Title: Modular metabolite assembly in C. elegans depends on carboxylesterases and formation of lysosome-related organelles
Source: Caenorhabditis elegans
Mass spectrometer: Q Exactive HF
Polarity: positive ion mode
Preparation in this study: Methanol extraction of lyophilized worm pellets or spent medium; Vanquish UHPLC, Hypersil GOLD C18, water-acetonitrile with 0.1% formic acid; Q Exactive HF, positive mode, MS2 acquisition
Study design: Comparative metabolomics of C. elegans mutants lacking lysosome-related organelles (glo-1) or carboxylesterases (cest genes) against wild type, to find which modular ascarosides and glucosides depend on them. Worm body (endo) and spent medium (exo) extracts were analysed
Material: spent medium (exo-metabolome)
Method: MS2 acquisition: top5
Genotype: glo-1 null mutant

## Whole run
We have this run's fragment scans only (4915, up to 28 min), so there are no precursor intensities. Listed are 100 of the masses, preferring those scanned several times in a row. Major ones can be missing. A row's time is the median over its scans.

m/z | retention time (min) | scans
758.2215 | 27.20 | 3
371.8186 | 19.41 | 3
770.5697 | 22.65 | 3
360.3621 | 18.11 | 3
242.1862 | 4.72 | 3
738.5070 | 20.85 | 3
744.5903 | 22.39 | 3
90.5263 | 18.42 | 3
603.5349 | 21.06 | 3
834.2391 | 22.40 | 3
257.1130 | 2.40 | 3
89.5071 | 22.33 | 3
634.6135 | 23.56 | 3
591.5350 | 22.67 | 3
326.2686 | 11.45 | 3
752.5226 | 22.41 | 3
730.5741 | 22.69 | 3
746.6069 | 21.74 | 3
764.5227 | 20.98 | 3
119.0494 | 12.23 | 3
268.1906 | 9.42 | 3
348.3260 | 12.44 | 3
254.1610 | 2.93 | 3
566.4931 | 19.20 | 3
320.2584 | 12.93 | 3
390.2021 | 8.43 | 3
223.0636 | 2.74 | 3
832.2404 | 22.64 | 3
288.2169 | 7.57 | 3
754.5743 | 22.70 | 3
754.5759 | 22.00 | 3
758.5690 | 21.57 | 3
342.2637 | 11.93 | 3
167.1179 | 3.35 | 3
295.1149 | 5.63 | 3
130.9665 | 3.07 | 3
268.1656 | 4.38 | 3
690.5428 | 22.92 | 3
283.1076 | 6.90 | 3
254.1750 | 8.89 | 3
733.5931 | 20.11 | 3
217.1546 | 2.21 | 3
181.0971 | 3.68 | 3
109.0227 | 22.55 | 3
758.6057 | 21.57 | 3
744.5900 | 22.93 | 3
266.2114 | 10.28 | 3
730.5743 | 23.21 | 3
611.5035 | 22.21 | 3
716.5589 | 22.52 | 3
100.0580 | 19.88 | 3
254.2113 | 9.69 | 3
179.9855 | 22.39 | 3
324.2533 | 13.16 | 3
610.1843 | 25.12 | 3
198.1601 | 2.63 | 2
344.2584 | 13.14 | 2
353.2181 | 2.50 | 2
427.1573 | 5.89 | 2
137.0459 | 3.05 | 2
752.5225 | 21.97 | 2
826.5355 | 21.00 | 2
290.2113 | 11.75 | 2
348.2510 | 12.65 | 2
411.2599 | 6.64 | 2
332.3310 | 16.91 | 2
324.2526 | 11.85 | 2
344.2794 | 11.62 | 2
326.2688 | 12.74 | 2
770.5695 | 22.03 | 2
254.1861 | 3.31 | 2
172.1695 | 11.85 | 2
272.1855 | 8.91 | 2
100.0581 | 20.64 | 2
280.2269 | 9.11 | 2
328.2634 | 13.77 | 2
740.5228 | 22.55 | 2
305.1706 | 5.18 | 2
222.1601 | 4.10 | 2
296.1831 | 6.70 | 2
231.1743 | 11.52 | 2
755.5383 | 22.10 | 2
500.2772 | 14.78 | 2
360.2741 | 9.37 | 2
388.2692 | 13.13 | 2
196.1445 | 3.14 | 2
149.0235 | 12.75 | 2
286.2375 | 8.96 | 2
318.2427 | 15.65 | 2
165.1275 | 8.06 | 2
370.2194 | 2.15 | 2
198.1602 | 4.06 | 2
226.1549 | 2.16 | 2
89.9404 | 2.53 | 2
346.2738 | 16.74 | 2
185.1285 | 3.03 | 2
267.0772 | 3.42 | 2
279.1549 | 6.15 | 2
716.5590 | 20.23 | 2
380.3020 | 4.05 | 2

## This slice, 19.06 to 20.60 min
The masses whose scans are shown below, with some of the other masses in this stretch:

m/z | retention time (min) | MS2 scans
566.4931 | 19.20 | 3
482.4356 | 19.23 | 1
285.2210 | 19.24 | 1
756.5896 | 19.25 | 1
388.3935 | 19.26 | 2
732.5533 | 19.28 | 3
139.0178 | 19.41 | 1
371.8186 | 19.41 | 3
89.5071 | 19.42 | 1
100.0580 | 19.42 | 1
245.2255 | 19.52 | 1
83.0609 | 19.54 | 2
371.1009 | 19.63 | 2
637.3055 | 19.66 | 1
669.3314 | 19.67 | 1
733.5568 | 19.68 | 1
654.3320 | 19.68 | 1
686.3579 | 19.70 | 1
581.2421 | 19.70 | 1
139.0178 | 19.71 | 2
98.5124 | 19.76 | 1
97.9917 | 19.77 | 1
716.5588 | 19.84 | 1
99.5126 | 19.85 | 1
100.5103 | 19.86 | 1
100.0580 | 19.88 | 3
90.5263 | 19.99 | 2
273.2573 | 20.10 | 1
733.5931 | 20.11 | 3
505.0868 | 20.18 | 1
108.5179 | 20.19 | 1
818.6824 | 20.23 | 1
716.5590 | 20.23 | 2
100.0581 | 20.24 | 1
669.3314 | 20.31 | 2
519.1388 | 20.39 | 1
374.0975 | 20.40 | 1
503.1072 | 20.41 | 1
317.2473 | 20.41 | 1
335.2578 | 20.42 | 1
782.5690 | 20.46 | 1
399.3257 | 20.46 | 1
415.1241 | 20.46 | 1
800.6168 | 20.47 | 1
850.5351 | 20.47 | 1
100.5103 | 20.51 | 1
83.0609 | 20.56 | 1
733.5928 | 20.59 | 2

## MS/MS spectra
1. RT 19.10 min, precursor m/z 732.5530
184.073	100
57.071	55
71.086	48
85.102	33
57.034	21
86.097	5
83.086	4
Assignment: [M+H]+ of PC 32:1, C40H78NO8P (rule-based lipid annotation).
Peaks: m/z 57.034 C3H5O+ | m/z 57.071 C4H9+ | m/z 71.086 C5H11+ | m/z 83.086 C6H11+ | m/z 85.102 C6H13+ | m/z 86.097 C5H12N+ | m/z 184.073 C5H15NO4P+

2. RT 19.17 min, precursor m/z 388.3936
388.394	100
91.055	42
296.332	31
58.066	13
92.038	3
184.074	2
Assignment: N-Benzyldimethylstearyl ammonium, CCCCCCCCCCCCCCCCCC[N+](C)(C)Cc1ccccc1 or a close isomer (C27H50N, [M]+). Class: Benzene and substituted derivatives.
Peaks: m/z 58.066 C3H8N+ | m/z 91.055 C7H7+ | m/z 296.332 C20H42N+ (loss of C7H8) | m/z 388.394 C27H50N+ (precursor)

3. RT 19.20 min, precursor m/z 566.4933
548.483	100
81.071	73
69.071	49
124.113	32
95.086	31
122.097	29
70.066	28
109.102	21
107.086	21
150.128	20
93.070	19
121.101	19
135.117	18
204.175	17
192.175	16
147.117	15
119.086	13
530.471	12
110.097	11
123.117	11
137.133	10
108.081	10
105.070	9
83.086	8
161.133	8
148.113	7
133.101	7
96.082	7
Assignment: Best ion formula, uncertain: C38H64NO2+.
Peaks: m/z 69.071 C5H9+ | m/z 70.066 C4H8N+ | m/z 81.071 C6H9+ | m/z 83.086 C6H11+ | m/z 93.070 C7H9+ | m/z 95.086 C7H11+ | m/z 96.082 C6H10N+ | m/z 105.070 C8H9+ | m/z 107.086 C8H11+ | m/z 108.081 C7H10N+ | m/z 109.102 C8H13+ | m/z 110.097 C7H12N+ | m/z 119.086 C9H11+ | m/z 121.101 C9H13+ | m/z 122.097 C8H12N+ | m/z 123.117 C9H15+ | m/z 124.113 C8H14N+ | m/z 133.101 C10H13+ | m/z 135.117 C10H15+ | m/z 137.133 C10H17+ | m/z 147.117 C11H15+ | m/z 148.113 C10H14N+ | m/z 150.128 C10H16N+ | m/z 161.133 C12H17+ | m/z 192.175 C13H22N+ | m/z 204.175 C14H22N+ | m/z 548.483 C38H62NO+ (loss of H2O)

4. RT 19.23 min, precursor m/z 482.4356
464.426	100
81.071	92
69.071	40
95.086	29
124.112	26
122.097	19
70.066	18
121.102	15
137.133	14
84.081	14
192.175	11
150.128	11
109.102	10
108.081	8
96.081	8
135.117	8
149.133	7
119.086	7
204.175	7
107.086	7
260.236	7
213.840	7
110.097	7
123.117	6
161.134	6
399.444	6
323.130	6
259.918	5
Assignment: Best ion formula, uncertain: C33H56NO+.
Peaks: m/z 69.071 C5H9+ | m/z 70.066 C4H8N+ | m/z 81.071 C6H9+ | m/z 84.081 C5H10N+ | m/z 95.086 C7H11+ | m/z 96.081 C6H10N+ | m/z 107.086 C8H11+ | m/z 108.081 C7H10N+ | m/z 109.102 C8H13+ | m/z 110.097 C7H12N+ | m/z 119.086 C9H11+ | m/z 121.102 C9H13+ | m/z 122.097 C8H12N+ | m/z 123.117 C9H15+ | m/z 124.112 C8H14N+ | m/z 135.117 C10H15+ | m/z 137.133 C10H17+ | m/z 149.133 C11H17+ | m/z 150.128 C10H16N+ | m/z 161.134 C12H17+ | m/z 192.175 C13H22N+ | m/z 204.175 C14H22N+ | m/z 464.426 C33H54N+ (loss of H2O)

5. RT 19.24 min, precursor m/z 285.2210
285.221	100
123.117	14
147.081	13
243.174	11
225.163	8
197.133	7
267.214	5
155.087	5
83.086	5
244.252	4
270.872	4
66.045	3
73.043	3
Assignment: Best ion formula, uncertain: C20H29O+. This ion alone may not settle the call.
Peaks: m/z 83.086 C6H11+ | m/z 123.117 C9H15+ | m/z 147.081 C10H11O+ | m/z 155.087 C12H11+ | m/z 197.133 C15H17+ (loss of C5H12O) | m/z 285.221 C20H29O+ (precursor)

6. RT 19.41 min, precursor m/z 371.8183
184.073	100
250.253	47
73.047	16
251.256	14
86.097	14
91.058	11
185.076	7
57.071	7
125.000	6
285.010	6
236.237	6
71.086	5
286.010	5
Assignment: By mass alone: 86.097 C5H12N+, 71.086 C5H11+, 57.071 C4H9+. Formula: undetermined. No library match.

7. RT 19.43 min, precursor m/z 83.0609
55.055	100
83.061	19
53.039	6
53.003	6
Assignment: Composition C4H7N2+; not identified further.

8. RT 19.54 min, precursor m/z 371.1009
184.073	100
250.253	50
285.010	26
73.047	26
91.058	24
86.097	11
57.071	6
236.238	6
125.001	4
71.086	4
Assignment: Likely magnesium adduct ion: MgC15H23O7S+.

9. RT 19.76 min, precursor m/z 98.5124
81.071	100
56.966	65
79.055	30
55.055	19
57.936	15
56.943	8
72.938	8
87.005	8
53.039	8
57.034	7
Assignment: Formula: undetermined. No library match.

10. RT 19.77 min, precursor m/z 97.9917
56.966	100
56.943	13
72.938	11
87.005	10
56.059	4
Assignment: Likely inorganic or metal-containing ion.

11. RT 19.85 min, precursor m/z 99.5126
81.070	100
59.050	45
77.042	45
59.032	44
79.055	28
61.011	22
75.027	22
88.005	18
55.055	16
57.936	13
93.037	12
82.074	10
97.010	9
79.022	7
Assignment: Formula: undetermined. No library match.

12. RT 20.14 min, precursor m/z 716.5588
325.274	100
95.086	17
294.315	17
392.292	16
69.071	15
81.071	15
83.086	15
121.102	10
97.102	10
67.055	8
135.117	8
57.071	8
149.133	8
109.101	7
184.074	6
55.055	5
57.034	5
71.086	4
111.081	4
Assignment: Composition C40H79NO7P+; not identified further.

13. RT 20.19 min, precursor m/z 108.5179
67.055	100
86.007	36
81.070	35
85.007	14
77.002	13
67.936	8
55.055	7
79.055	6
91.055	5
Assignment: Formula: undetermined. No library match.

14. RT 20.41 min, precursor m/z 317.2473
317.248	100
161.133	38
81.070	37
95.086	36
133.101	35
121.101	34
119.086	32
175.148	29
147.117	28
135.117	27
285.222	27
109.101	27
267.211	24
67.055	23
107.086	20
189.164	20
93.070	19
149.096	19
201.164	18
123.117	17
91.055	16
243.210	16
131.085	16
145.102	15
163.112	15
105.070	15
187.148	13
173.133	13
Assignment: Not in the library, but it fragments like FA 20:5 ethyl ester offset by -14.0157 = -CH2. Formula C21H32O2, [M+H]+. Probably one CH2 fewer (demethylated form or lower homolog); the site is not known.
Peaks: m/z 67.055 C5H7+ | m/z 81.070 C6H9+ | m/z 91.055 C7H7+ | m/z 93.070 C7H9+ | m/z 95.086 C7H11+ | m/z 105.070 C8H9+ | m/z 107.086 C8H11+ | m/z 109.101 C8H13+ | m/z 119.086 C9H11+ | m/z 121.101 C9H13+ | m/z 123.117 C9H15+ | m/z 131.085 C10H11+ | m/z 133.101 C10H13+ | m/z 135.117 C10H15+ | m/z 145.102 C11H13+ | m/z 147.117 C11H15+ | m/z 149.096 C10H13O+ | m/z 161.133 C12H17+ | m/z 163.112 C11H15O+ | m/z 173.133 C13H17+ | m/z 175.148 C13H19+ | m/z 187.148 C14H19+ | m/z 201.164 C15H21+ | m/z 285.222 C20H29O+ (loss of CH4O) | m/z 317.248 C21H33O2+ (precursor)

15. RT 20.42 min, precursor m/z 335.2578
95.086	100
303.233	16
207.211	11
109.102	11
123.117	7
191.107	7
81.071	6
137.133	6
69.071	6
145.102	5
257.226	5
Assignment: Ion C21H35O3+, likely [M+H]+ of C21H34O3; structure open.
Peaks: m/z 69.071 C5H9+ | m/z 81.071 C6H9+ | m/z 95.086 C7H11+ | m/z 109.102 C8H13+ | m/z 123.117 C9H15+ | m/z 137.133 C10H17+ | m/z 145.102 C11H13+ | m/z 191.107 C12H15O2+ | m/z 207.211 C15H27+ | m/z 303.233 C20H31O2+ (loss of CH4O)
Ranked candidates for C21H34O3 [M+H]+: 0.12 COC12CCC3(C)C(CCC3C(C)CCCC(C)C)C1=CC(=O)O2 (in silico) | 0.88 something else

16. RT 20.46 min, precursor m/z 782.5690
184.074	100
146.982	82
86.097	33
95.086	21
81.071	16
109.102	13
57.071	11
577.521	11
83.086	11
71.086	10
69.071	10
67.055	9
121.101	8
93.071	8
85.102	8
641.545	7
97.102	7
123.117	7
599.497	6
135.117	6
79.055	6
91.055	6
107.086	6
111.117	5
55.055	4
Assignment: Composition C42H82NNaO8P+; not identified further. Class: Glycerophospholipids.
Peaks: m/z 55.055 C4H7+ | m/z 57.071 C4H9+ | m/z 67.055 C5H7+ | m/z 69.071 C5H9+ | m/z 71.086 C5H11+ | m/z 79.055 C6H7+ | m/z 81.071 C6H9+ | m/z 83.086 C6H11+ | m/z 85.102 C6H13+ | m/z 86.097 C5H12N+ | m/z 91.055 C7H7+ | m/z 93.071 C7H9+ | m/z 95.086 C7H11+ | m/z 97.102 C7H13+ | m/z 107.086 C8H11+ | m/z 109.102 C8H13+ | m/z 111.117 C8H15+ | m/z 121.101 C9H13+ | m/z 123.117 C9H15+ | m/z 135.117 C10H15+ | m/z 146.982 C2H5NaO4P+ | m/z 577.521 C37H69O4+

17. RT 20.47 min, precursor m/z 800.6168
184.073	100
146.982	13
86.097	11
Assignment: Ion C45H87NO8P+, likely [M+H]+ of C45H86NO8P; structure open. Class: Glycerophospholipids.
Peaks: m/z 86.097 C5H12N+ | m/z 184.073 C5H15NO4P+

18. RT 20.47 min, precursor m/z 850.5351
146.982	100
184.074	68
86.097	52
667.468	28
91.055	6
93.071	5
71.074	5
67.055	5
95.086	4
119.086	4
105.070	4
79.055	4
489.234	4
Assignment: Ion C48H78NNaO8P+, likely [M+Na]+ of C48H78NO8P; structure open. Class: Glycerophospholipids.
Peaks: m/z 67.055 C5H7+ | m/z 79.055 C6H7+ | m/z 86.097 C5H12N+ | m/z 91.055 C7H7+ | m/z 93.071 C7H9+ | m/z 95.086 C7H11+ | m/z 105.070 C8H9+ | m/z 119.086 C9H11+ | m/z 146.982 C2H5NaO4P+

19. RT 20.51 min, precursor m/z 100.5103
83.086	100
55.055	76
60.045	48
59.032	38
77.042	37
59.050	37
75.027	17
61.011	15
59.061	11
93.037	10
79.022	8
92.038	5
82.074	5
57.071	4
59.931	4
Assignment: Formula: undetermined. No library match.

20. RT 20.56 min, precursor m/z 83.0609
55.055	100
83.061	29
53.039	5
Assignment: Composition C4H7N2+; not identified further.

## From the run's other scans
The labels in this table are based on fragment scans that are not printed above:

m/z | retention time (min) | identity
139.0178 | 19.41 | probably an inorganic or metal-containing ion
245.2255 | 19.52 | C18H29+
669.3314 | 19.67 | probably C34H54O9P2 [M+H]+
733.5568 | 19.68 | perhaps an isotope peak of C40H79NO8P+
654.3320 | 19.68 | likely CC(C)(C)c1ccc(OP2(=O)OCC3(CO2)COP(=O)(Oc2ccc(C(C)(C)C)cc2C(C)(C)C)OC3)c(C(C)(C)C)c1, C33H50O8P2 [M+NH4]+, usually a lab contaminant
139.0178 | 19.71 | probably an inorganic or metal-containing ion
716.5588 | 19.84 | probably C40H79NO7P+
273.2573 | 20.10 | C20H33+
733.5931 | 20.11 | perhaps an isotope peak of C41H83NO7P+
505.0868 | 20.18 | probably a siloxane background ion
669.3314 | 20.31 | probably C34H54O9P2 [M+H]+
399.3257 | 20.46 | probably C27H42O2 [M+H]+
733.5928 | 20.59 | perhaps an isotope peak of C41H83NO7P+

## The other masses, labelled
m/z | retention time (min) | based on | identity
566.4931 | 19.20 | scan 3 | tentatively C38H64NO2+
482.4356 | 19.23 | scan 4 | tentatively C33H56NO+
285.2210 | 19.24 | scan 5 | tentatively C20H29O+
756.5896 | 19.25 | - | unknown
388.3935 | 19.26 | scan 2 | N-Benzyldimethylstearyl ammonium or an isomer, C27H50N [M]+, usually a lab contaminant
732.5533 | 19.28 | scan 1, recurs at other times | PC 32:1, C40H78NO8P [M+H]+ (perhaps background, or a peak's tail)
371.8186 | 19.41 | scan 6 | unknown
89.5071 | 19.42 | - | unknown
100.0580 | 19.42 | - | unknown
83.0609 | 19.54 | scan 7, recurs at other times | probably C4H7N2+ (perhaps background, or a peak's tail)
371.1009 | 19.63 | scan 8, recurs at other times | probably a magnesium adduct ion (perhaps background, or a peak's tail)
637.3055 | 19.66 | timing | probably [M+H]+ of the molecule that gives 654.3320 (C33H50O8P2), usually a lab contaminant
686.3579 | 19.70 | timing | probably [M+NH4]+ of the molecule that gives 669.3314 (C34H54O9P2)
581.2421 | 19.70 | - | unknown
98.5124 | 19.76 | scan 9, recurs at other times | unknown (perhaps background, or a peak's tail)
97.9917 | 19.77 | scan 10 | probably an inorganic or metal-containing ion
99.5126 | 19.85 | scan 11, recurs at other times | unknown (perhaps background, or a peak's tail)
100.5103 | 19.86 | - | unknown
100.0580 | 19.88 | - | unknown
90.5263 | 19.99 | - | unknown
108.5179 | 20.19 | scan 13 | unknown
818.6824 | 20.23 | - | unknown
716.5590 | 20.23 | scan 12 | probably C40H79NO7P+
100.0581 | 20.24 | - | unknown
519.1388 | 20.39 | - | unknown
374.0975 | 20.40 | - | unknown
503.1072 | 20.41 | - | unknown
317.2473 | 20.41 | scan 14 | probably C21H32O2 [M+H]+
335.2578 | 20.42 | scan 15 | probably C21H34O3 [M+H]+
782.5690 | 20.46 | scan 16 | C42H82NNaO8P+
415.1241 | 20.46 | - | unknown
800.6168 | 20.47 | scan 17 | probably C45H86NO8P [M+H]+
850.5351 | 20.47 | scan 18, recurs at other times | probably C48H78NO8P [M+Na]+ (perhaps background, or a peak's tail)
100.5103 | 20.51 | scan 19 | unknown
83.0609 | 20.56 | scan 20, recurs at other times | probably C4H7N2+ (perhaps background, or a peak's tail)

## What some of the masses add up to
- At 19.67 min, 2 masses probably come from one molecule, C34H54O9P2: 669.3314 [M+H]+ and 686.3579 [M+NH4]+.
- At 19.68 min, 2 masses probably come from one molecule, likely CC(C)(C)c1ccc(OP2(=O)OCC3(CO2)COP(=O)(Oc2ccc(C(C)(C)C)cc2C(C)(C)C)OC3)c(C(C)(C)C)c1 (C33H50O8P2), usually a lab contaminant: 654.3320 [M+NH4]+ and 637.3055 [M+H]+.